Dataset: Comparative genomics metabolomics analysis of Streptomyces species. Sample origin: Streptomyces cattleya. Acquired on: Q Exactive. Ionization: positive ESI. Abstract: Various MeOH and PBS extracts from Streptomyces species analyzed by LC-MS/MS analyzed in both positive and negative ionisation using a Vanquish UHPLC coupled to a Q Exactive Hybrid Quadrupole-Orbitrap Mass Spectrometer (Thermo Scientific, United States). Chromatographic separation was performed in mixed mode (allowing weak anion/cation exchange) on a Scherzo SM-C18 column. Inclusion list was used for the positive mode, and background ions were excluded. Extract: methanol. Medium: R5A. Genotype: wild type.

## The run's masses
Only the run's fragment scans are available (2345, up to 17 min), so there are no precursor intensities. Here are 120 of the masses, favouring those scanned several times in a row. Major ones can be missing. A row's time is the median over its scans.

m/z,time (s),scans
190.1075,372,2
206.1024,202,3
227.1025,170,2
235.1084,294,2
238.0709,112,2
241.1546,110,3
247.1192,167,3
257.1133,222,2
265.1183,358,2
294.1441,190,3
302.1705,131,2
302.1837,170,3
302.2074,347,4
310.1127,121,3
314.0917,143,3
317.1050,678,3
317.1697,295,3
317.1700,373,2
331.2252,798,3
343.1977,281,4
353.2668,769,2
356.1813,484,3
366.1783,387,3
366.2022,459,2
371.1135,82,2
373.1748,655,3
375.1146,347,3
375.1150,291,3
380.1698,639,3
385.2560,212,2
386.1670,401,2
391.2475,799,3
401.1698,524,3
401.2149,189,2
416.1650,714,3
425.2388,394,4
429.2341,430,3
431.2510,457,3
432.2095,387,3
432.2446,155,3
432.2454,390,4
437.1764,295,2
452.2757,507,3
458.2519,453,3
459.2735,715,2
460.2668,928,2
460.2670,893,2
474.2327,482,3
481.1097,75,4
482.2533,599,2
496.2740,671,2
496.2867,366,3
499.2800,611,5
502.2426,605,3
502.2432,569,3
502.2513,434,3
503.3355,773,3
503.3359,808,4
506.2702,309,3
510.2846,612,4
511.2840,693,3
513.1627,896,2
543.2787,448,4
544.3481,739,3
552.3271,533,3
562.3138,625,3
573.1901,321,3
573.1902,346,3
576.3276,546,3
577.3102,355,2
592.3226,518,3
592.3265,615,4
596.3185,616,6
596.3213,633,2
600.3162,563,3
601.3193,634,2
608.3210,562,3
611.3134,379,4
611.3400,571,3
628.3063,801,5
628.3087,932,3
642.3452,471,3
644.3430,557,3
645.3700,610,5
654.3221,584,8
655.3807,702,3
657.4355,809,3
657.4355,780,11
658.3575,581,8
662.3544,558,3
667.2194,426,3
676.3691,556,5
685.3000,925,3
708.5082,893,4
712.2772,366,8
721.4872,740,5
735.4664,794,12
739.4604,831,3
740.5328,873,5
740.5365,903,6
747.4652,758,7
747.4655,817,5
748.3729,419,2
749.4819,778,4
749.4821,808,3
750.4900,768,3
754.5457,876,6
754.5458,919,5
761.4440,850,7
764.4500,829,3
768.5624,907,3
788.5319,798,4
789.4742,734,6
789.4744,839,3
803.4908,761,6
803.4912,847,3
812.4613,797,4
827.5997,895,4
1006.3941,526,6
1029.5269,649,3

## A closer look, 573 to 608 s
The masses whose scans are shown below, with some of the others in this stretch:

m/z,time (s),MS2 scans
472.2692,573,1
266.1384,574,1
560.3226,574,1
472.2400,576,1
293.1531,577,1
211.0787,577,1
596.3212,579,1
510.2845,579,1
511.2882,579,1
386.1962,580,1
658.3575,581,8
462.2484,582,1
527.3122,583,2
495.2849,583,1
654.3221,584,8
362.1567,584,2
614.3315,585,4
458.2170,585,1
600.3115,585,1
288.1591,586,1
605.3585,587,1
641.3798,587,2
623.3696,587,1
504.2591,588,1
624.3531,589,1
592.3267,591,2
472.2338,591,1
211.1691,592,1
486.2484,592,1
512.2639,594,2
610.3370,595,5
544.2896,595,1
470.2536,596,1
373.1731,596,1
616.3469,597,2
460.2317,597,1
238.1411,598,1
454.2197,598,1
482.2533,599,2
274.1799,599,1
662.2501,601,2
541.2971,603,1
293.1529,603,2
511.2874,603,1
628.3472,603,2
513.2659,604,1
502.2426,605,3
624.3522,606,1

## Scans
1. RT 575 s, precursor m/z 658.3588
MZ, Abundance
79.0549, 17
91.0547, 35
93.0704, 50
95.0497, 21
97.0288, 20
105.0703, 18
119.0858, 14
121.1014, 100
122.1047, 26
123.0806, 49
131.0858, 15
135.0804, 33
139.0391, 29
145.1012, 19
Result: Composition C36H52NO10+; not identified further. Confidence 0.97.
Peak formulas, by exact mass:
145.1012: C11H13+
139.0391: C7H7O3+
135.0804: C9H11O+
131.0858: C10H11+
123.0806: C8H11O+
121.1014: C9H13+
119.0858: C9H11+
105.0703: C8H9+
97.0288: C5H5O2+
95.0497: C6H7O+
93.0704: C7H9+
91.0547: C7H7+
79.0549: C6H7+

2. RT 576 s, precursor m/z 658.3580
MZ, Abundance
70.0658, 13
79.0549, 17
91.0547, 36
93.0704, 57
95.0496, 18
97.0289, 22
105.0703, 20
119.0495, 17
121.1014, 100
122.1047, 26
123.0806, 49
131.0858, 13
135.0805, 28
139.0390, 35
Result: Composition C36H52NO10+; not identified further. Confidence 0.97.
Peak formulas, by exact mass:
139.0390: C7H7O3+
135.0805: C9H11O+
131.0858: C10H11+
123.0806: C8H11O+
121.1014: C9H13+
119.0495: C8H7O+
105.0703: C8H9+
97.0289: C5H5O2+
95.0496: C6H7O+
93.0704: C7H9+
91.0547: C7H7+
79.0549: C6H7+
70.0658: C4H8N+

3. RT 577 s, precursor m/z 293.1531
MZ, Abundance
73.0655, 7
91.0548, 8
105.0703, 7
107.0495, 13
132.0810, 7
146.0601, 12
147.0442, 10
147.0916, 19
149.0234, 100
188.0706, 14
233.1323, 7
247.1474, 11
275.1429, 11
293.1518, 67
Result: Mass differences fit H2O to 275.1429, CH2O2 to 247.1474. Fragments with one fitting formula: 147.0916 C9H11N2+, 132.0810 C9H10N+, 107.0495 C7H7O+, 105.0703 C8H9+, 91.0548 C7H7+. Candidate ion formulas, none certain: C12H25N2O4S+ 0.44.

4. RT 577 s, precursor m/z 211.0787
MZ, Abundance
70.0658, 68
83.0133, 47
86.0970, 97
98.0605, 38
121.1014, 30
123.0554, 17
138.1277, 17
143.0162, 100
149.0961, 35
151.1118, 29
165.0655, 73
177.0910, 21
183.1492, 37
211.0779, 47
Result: Mass differences fit H2S to 177.0910, C5H8 to 143.0162. Fragments with one fitting formula: 151.1118 C10H15O+, 149.0961 C10H13O+, 121.1014 C9H13+, 83.0133 C4H3O2+.

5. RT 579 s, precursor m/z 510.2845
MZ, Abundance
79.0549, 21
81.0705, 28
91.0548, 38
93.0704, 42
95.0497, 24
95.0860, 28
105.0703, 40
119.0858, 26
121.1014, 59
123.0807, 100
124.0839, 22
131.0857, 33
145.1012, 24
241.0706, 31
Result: Candidate ion formulas, none certain: C30H40NO6+ 0.70. Under C30H40NO6+: assigned ions: 241.0706 C11H13O6+, 145.1012 C11H13+, 131.0857 C10H11+, 123.0807 C8H11O+, 121.1014 C9H13+, 119.0858 C9H11+, 105.0703 C8H9+, 95.0860 C7H11+, 95.0497 C6H7O+, 93.0704 C7H9+, 91.0548 C7H7+, 81.0705 C6H9+, 79.0549 C6H7+.

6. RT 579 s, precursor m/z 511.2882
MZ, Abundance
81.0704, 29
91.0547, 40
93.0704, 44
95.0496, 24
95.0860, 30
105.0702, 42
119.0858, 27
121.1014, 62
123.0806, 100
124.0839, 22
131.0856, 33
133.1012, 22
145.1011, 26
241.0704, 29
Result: Best ion formula, uncertain: C26H40N4NaO5+. This spectrum alone may not be enough to confirm it. Confidence 0.66.
Peak formulas, by exact mass:
241.0704: C10H10N4NaO2+
145.1011: C11H13+
133.1012: C10H13+
131.0856: C10H11+
123.0806: C8H11O+
121.1014: C9H13+
119.0858: C9H11+
105.0702: C8H9+
95.0860: C7H11+
95.0496: C6H7O+
93.0704: C7H9+
91.0547: C7H7+
81.0704: C6H9+

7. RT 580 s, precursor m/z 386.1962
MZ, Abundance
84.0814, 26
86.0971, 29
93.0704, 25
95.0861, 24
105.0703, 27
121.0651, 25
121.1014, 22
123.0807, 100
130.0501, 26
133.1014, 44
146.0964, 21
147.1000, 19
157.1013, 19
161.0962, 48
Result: Best ion formula, uncertain: C22H28NO5+. Confidence 0.65.
Peak formulas, by exact mass:
161.0962: C11H13O+
157.1013: C12H13+
146.0964: C10H12N+
133.1014: C10H13+
130.0501: C5H8NO3+
123.0807: C8H11O+
121.1014: C9H13+
121.0651: C8H9O+
105.0703: C8H9+
95.0861: C7H11+
93.0704: C7H9+
86.0971: C5H12N+
84.0814: C5H10N+

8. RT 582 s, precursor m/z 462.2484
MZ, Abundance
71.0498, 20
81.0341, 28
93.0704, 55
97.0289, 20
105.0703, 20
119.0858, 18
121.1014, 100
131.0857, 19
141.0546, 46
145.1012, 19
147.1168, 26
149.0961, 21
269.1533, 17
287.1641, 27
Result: Composition C25H36NO7+; not identified further. Confidence 0.99.
Peak formulas, by exact mass:
287.1641: C18H23O3+ loss of C7H13NO4
269.1533: C18H21O2+ loss of C7H15NO5
149.0961: C10H13O+
147.1168: C11H15+
145.1012: C11H13+
141.0546: C7H9O3+
131.0857: C10H11+
121.1014: C9H13+
119.0858: C9H11+
105.0703: C8H9+
97.0289: C5H5O2+
93.0704: C7H9+
81.0341: C5H5O+
71.0498: C4H7O+

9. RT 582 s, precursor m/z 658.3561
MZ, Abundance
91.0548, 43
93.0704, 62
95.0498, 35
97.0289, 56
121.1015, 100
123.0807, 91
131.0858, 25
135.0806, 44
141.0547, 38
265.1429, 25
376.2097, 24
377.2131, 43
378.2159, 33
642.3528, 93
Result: Composition C36H52NO10+; not identified further. Confidence 0.97.
Peak formulas, by exact mass:
141.0547: C7H9O3+
135.0806: C9H11O+
131.0858: C10H11+
123.0807: C8H11O+
121.1015: C9H13+
97.0289: C5H5O2+
95.0498: C6H7O+
93.0704: C7H9+
91.0548: C7H7+

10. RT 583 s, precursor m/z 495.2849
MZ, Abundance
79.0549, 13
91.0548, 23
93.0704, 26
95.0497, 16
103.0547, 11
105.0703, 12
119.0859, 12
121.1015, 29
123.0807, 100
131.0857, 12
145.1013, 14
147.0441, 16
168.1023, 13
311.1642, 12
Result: Candidate ion formulas, none certain: C29H39N2O5+ 0.70. If right, neutral C29H38N2O5, [M+H]+. Under C29H39N2O5+: assigned ions: 311.1642 C20H23O3+, 168.1023 C9H14NO2+, 147.0441 C9H7O2+, 145.1013 C11H13+, 131.0857 C10H11+, 123.0807 C8H11O+, 121.1015 C9H13+, 119.0859 C9H11+, 105.0703 C8H9+, 103.0547 C8H7+, 95.0497 C6H7O+, 93.0704 C7H9+, 91.0548 C7H7+, 79.0549 C6H7+.

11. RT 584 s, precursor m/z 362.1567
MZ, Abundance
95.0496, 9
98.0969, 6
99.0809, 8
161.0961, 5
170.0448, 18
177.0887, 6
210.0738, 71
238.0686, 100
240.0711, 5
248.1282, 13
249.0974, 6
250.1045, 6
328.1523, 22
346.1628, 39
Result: Fragments with one fitting formula: 170.0448 C7H8NO4+, 99.0809 C6H11O+, 98.0969 C6H12N+, 95.0496 C6H7O+.

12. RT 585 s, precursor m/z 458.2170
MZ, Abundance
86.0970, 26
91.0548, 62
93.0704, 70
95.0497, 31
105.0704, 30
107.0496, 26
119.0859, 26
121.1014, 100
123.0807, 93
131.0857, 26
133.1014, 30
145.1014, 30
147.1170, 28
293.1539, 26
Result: Best ion formula, uncertain: C25H32NO7+. Confidence 0.67.
Peak formulas, by exact mass:
293.1539: C20H21O2+ loss of C5H11NO5
147.1170: C11H15+
145.1014: C11H13+
133.1014: C10H13+
131.0857: C10H11+
123.0807: C8H11O+
121.1014: C9H13+
119.0859: C9H11+
107.0496: C7H7O+
105.0704: C8H9+
95.0497: C6H7O+
93.0704: C7H9+
91.0548: C7H7+
86.0970: C5H12N+

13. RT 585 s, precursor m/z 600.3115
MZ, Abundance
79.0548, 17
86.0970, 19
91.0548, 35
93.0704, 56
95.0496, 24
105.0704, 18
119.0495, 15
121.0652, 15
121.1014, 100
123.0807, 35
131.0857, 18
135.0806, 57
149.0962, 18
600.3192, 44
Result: Fragments with one fitting formula: 149.0962 C10H13O+, 135.0806 C9H11O+, 131.0857 C10H11+, 123.0807 C8H11O+, 121.1014 C9H13+, 121.0652 C8H9O+, 105.0704 C8H9+, 95.0496 C6H7O+, 93.0704 C7H9+, 91.0548 C7H7+, 86.0970 C5H12N+, 79.0548 C6H7+. Candidate ion formulas, none certain: C40H42NO4+ 0.34.

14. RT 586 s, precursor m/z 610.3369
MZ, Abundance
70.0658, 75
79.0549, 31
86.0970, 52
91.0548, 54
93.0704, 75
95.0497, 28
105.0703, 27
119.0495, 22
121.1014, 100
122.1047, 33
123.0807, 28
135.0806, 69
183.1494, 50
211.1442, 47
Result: Best ion formula, uncertain: C35H48NO8+. Confidence 0.79.
Peak formulas, by exact mass:
135.0806: C9H11O+
123.0807: C8H11O+
121.1014: C9H13+
119.0495: C8H7O+
105.0703: C8H9+
95.0497: C6H7O+
93.0704: C7H9+
91.0548: C7H7+
86.0970: C5H12N+
79.0549: C6H7+
70.0658: C4H8N+

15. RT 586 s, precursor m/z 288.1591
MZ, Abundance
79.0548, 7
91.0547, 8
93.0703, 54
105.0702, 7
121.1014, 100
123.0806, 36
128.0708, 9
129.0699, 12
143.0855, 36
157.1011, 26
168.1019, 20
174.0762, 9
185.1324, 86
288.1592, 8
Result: Composition C17H22NO3+; not identified further. Confidence 1.00.
Peak formulas, by exact mass:
288.1592: C17H22NO3+ precursor
185.1324: C14H17+ loss of C3H5NO3
168.1019: C9H14NO2+ loss of C8H8O
157.1011: C12H13+ loss of C5H9NO3
143.0855: C11H11+ loss of C6H11NO3
129.0699: C10H9+ loss of C7H13NO3
128.0708: C6H10NO2+ loss of C11H12O
123.0806: C8H11O+ loss of C9H11NO2
121.1014: C9H13+ loss of C8H9NO3
105.0702: C8H9+ loss of C9H13NO3
93.0703: C7H9+ loss of C10H13NO3
91.0547: C7H7+ loss of C10H15NO3
79.0548: C6H7+

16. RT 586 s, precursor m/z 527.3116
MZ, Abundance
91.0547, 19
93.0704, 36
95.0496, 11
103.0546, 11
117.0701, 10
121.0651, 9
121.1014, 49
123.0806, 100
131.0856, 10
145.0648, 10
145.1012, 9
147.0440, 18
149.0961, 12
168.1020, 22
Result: Candidate ion formulas, none certain: C30H43N2O6+ 0.63. Under C30H43N2O6+: assigned product ions: 168.1020 C9H14NO2+, 149.0961 C10H13O+, 147.0440 C9H7O2+, 145.1012 C11H13+, 145.0648 C10H9O+, 131.0856 C10H11+, 123.0806 C8H11O+, 121.1014 C9H13+, 121.0651 C8H9O+, 117.0701 C9H9+, 103.0546 C8H7+, 95.0496 C6H7O+, 93.0704 C7H9+, 91.0547 C7H7+.

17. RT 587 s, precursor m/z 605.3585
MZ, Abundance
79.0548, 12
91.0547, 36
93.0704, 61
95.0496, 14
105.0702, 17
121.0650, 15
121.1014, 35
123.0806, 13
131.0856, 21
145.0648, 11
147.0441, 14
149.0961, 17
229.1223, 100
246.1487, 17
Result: Fragments with one fitting formula: 149.0961 C10H13O+, 145.0648 C10H9O+, 131.0856 C10H11+, 123.0806 C8H11O+, 121.1014 C9H13+, 121.0650 C8H9O+, 105.0702 C8H9+, 95.0496 C6H7O+, 93.0704 C7H9+, 91.0547 C7H7+, 79.0548 C6H7+. Candidate ion formulas, none certain: C36H49N2O6+ 0.45.

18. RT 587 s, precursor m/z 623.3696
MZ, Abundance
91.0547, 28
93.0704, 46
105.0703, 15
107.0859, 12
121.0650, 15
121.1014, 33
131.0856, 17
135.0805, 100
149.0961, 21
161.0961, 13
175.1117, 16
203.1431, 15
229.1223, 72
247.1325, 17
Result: Fragments with one fitting formula: 161.0961 C11H13O+, 149.0961 C10H13O+, 135.0805 C9H11O+, 131.0856 C10H11+, 121.1014 C9H13+, 121.0650 C8H9O+, 107.0859 C8H11+, 105.0703 C8H9+, 93.0704 C7H9+, 91.0547 C7H7+. Candidate ion formulas, none certain: C36H51N2O7+ 0.17.

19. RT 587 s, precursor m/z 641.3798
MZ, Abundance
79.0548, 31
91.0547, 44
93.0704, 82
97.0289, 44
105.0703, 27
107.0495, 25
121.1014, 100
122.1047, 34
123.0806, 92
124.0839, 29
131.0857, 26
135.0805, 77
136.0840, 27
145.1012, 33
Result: Fragments with one fitting formula: 145.1012 C11H13+, 135.0805 C9H11O+, 131.0857 C10H11+, 123.0806 C8H11O+, 121.1014 C9H13+, 107.0495 C7H7O+, 105.0703 C8H9+, 97.0289 C5H5O2+, 93.0704 C7H9+, 91.0547 C7H7+, 79.0548 C6H7+. Candidate ion formulas, none certain: C36H53N2O8+ 0.27.

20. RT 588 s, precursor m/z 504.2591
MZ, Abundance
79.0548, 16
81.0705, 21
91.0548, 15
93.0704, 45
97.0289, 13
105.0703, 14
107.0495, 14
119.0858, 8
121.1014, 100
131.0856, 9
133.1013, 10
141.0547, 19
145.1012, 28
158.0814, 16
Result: Best ion formula, uncertain: C27H38NO8+. Confidence 0.77.
Peak formulas, by exact mass:
158.0814: C7H12NO3+
145.1012: C11H13+
141.0547: C7H9O3+
133.1013: C10H13+
131.0856: C10H11+
121.1014: C9H13+
119.0858: C9H11+
107.0495: C7H7O+
105.0703: C8H9+
97.0289: C5H5O2+
93.0704: C7H9+
91.0548: C7H7+
81.0705: C6H9+
79.0548: C6H7+

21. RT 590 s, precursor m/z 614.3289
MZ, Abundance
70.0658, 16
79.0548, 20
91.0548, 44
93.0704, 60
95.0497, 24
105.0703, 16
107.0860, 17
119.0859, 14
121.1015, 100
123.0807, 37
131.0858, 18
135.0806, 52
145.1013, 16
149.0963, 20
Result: Fragments with one fitting formula: 149.0963 C10H13O+, 145.1013 C11H13+, 135.0806 C9H11O+, 131.0858 C10H11+, 123.0807 C8H11O+, 121.1015 C9H13+, 119.0859 C9H11+, 107.0860 C8H11+, 105.0703 C8H9+, 95.0497 C6H7O+, 93.0704 C7H9+, 91.0548 C7H7+, 79.0548 C6H7+. Candidate ion formulas, none certain: C27H53NO12P+ 0.20; C32H49NNaO9+ 0.09.

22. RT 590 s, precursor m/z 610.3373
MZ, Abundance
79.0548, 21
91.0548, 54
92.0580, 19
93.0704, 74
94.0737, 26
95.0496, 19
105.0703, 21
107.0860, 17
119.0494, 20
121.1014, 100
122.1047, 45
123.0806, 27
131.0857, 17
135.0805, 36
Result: Best ion formula, uncertain: C35H48NO8+. A better scan would help confirm this. Confidence 0.77.
Peak formulas, by exact mass:
135.0805: C9H11O+
131.0857: C10H11+
123.0806: C8H11O+
121.1014: C9H13+
119.0494: C8H7O+
107.0860: C8H11+
105.0703: C8H9+
95.0496: C6H7O+
93.0704: C7H9+
91.0548: C7H7+
79.0548: C6H7+

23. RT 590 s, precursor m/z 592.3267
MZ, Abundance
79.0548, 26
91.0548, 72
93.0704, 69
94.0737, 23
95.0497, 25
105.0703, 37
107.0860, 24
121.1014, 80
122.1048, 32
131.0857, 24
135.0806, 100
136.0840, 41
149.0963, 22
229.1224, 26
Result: Best ion formula, uncertain: C35H46NO7+. This ion alone may not settle the call. Confidence 0.75.
Peak formulas, by exact mass:
229.1224: C15H17O2+
149.0963: C10H13O+
135.0806: C9H11O+
131.0857: C10H11+
121.1014: C9H13+
107.0860: C8H11+
105.0703: C8H9+
95.0497: C6H7O+
93.0704: C7H9+
91.0548: C7H7+
79.0548: C6H7+

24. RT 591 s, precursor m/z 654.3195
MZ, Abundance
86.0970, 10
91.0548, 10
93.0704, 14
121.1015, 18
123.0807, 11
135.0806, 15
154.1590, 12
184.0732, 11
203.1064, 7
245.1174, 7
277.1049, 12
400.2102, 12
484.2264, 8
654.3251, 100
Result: Fragments with one fitting formula: 154.1590 C10H20N+, 135.0806 C9H11O+, 123.0807 C8H11O+, 121.1015 C9H13+, 93.0704 C7H9+, 91.0548 C7H7+, 86.0970 C5H12N+.

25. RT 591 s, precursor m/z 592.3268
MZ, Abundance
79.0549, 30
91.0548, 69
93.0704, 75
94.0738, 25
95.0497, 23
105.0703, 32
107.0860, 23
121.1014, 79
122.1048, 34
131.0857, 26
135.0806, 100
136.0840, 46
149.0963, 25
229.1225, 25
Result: Candidate ion formulas, none certain: C35H46NO7+ 0.50. Under C35H46NO7+: fragment formulas: 229.1225 C15H17O2+, 149.0963 C10H13O+, 135.0806 C9H11O+, 131.0857 C10H11+, 121.1014 C9H13+, 107.0860 C8H11+, 105.0703 C8H9+, 95.0497 C6H7O+, 93.0704 C7H9+, 91.0548 C7H7+, 79.0549 C6H7+.

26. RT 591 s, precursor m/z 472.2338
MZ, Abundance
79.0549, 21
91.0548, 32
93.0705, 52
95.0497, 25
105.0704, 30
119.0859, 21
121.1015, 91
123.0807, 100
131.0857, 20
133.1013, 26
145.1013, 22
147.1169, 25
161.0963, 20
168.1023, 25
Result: Best ion formula, uncertain: C26H34NO7+. A better scan would help confirm this. Confidence 0.86.
Peak formulas, by exact mass:
168.1023: C9H14NO2+
161.0963: C11H13O+
147.1169: C11H15+
145.1013: C11H13+
133.1013: C10H13+
131.0857: C10H11+
123.0807: C8H11O+
121.1015: C9H13+
119.0859: C9H11+
105.0704: C8H9+
95.0497: C6H7O+
93.0705: C7H9+
91.0548: C7H7+
79.0549: C6H7+

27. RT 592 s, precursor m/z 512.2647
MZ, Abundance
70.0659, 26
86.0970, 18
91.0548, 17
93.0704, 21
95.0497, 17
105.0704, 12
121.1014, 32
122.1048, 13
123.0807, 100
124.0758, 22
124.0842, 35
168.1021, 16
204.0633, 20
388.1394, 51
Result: Fragments with one fitting formula: 124.0758 C7H10NO+, 123.0807 C8H11O+, 121.1014 C9H13+, 105.0704 C8H9+, 95.0497 C6H7O+, 93.0704 C7H9+, 91.0548 C7H7+, 86.0970 C5H12N+.

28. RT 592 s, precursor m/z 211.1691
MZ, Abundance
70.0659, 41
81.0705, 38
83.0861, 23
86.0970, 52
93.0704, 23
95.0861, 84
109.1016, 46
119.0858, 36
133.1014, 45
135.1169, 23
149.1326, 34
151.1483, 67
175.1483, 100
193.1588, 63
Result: Mass differences fit H2O to 193.1588, 2 H2O to 175.1483, C2H4O2 to 151.1483. Fragments with one fitting formula: 151.1483 C11H19+, 149.1326 C11H17+, 135.1169 C10H15+, 109.1016 C8H13+, 95.0861 C7H11+, 93.0704 C7H9+, 83.0861 C6H11+.

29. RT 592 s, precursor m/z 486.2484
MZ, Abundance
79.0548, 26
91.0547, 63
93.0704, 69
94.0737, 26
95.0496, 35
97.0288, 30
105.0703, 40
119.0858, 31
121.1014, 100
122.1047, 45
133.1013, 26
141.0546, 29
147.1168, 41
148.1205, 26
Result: Best ion formula, uncertain: C27H36NO7+. A better scan would help confirm this. Confidence 0.75.
Peak formulas, by exact mass:
147.1168: C11H15+
141.0546: C7H9O3+
133.1013: C10H13+
121.1014: C9H13+
119.0858: C9H11+
105.0703: C8H9+
97.0288: C5H5O2+
95.0496: C6H7O+
93.0704: C7H9+
91.0547: C7H7+
79.0548: C6H7+

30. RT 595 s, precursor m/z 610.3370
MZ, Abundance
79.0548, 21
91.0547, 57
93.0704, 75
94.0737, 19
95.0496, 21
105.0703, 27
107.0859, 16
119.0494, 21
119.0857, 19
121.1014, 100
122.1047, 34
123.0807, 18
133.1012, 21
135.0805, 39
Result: Best ion formula, uncertain: C35H48NO8+. A better scan would help confirm this. Confidence 0.77.
Peak formulas, by exact mass:
135.0805: C9H11O+
133.1012: C10H13+
123.0807: C8H11O+
121.1014: C9H13+
119.0857: C9H11+
119.0494: C8H7O+
107.0859: C8H11+
105.0703: C8H9+
95.0496: C6H7O+
93.0704: C7H9+
91.0547: C7H7+
79.0548: C6H7+

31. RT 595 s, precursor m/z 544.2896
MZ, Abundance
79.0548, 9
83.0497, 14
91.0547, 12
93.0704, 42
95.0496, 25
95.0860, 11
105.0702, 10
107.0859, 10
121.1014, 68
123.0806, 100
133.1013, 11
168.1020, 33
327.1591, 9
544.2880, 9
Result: Composition C30H42NO8+; not identified further. Confidence 0.98.
Peak formulas, by exact mass:
544.2880: C30H42NO8+ precursor
327.1591: C20H23O4+
168.1020: C9H14NO2+
133.1013: C10H13+
123.0806: C8H11O+
121.1014: C9H13+
107.0859: C8H11+
105.0702: C8H9+
95.0860: C7H11+
95.0496: C6H7O+
93.0704: C7H9+
91.0547: C7H7+
83.0497: C5H7O+
79.0548: C6H7+

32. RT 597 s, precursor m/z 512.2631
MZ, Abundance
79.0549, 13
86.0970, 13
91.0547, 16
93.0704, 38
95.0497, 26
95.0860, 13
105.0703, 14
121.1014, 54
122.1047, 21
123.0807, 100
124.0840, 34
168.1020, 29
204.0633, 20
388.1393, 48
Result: Fragments with one fitting formula: 123.0807 C8H11O+, 121.1014 C9H13+, 105.0703 C8H9+, 95.0860 C7H11+, 95.0497 C6H7O+, 93.0704 C7H9+, 91.0547 C7H7+, 86.0970 C5H12N+. Candidate ion formulas, none certain: C29H38NO7+ 0.10.

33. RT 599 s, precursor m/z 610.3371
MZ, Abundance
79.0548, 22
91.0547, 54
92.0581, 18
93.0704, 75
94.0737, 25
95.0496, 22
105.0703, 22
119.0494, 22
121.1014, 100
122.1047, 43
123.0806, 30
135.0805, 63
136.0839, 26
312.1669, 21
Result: Fragments with one fitting formula: 135.0805 C9H11O+, 123.0806 C8H11O+, 121.1014 C9H13+, 105.0703 C8H9+, 95.0496 C6H7O+, 93.0704 C7H9+, 91.0547 C7H7+, 79.0548 C6H7+. Candidate ion formulas, none certain: C35H48NO8+ 0.46.

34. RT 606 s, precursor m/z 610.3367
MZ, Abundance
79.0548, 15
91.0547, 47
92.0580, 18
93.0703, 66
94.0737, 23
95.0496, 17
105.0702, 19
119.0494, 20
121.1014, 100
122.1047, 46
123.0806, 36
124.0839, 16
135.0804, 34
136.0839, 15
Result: Fragments with one fitting formula: 135.0804 C9H11O+, 123.0806 C8H11O+, 121.1014 C9H13+, 105.0702 C8H9+, 95.0496 C6H7O+, 93.0703 C7H9+, 91.0547 C7H7+, 79.0548 C6H7+. Candidate ion formulas, none certain: C35H48NO8+ 0.30.

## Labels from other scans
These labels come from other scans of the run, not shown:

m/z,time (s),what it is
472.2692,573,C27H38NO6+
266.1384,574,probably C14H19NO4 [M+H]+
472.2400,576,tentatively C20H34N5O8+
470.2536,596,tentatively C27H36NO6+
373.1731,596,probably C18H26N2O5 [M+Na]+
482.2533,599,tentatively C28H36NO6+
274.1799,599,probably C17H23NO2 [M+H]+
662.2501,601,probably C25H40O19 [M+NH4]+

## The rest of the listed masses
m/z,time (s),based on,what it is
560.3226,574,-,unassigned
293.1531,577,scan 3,unassigned
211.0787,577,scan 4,unassigned
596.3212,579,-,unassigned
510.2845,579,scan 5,unassigned
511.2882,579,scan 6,tentatively C26H40N4NaO5+
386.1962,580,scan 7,tentatively C22H28NO5+
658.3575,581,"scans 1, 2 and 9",C36H52NO10+
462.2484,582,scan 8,C25H36NO7+
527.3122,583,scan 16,unassigned
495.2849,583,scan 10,unassigned
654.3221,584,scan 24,unassigned
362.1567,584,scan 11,unassigned
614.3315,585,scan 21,unassigned
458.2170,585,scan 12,tentatively C25H32NO7+
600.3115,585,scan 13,unassigned
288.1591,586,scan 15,C17H22NO3+
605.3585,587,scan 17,unassigned
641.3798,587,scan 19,unassigned
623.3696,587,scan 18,unassigned
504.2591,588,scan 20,tentatively C27H38NO8+
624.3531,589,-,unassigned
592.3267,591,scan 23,tentatively C35H46NO7+
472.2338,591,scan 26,tentatively C26H34NO7+
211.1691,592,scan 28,unassigned
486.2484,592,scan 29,tentatively C27H36NO7+
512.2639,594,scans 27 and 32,unassigned
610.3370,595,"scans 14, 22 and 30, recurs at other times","tentatively C35H48NO8+ (perhaps background, or a peak's tail)"
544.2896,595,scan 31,C30H42NO8+
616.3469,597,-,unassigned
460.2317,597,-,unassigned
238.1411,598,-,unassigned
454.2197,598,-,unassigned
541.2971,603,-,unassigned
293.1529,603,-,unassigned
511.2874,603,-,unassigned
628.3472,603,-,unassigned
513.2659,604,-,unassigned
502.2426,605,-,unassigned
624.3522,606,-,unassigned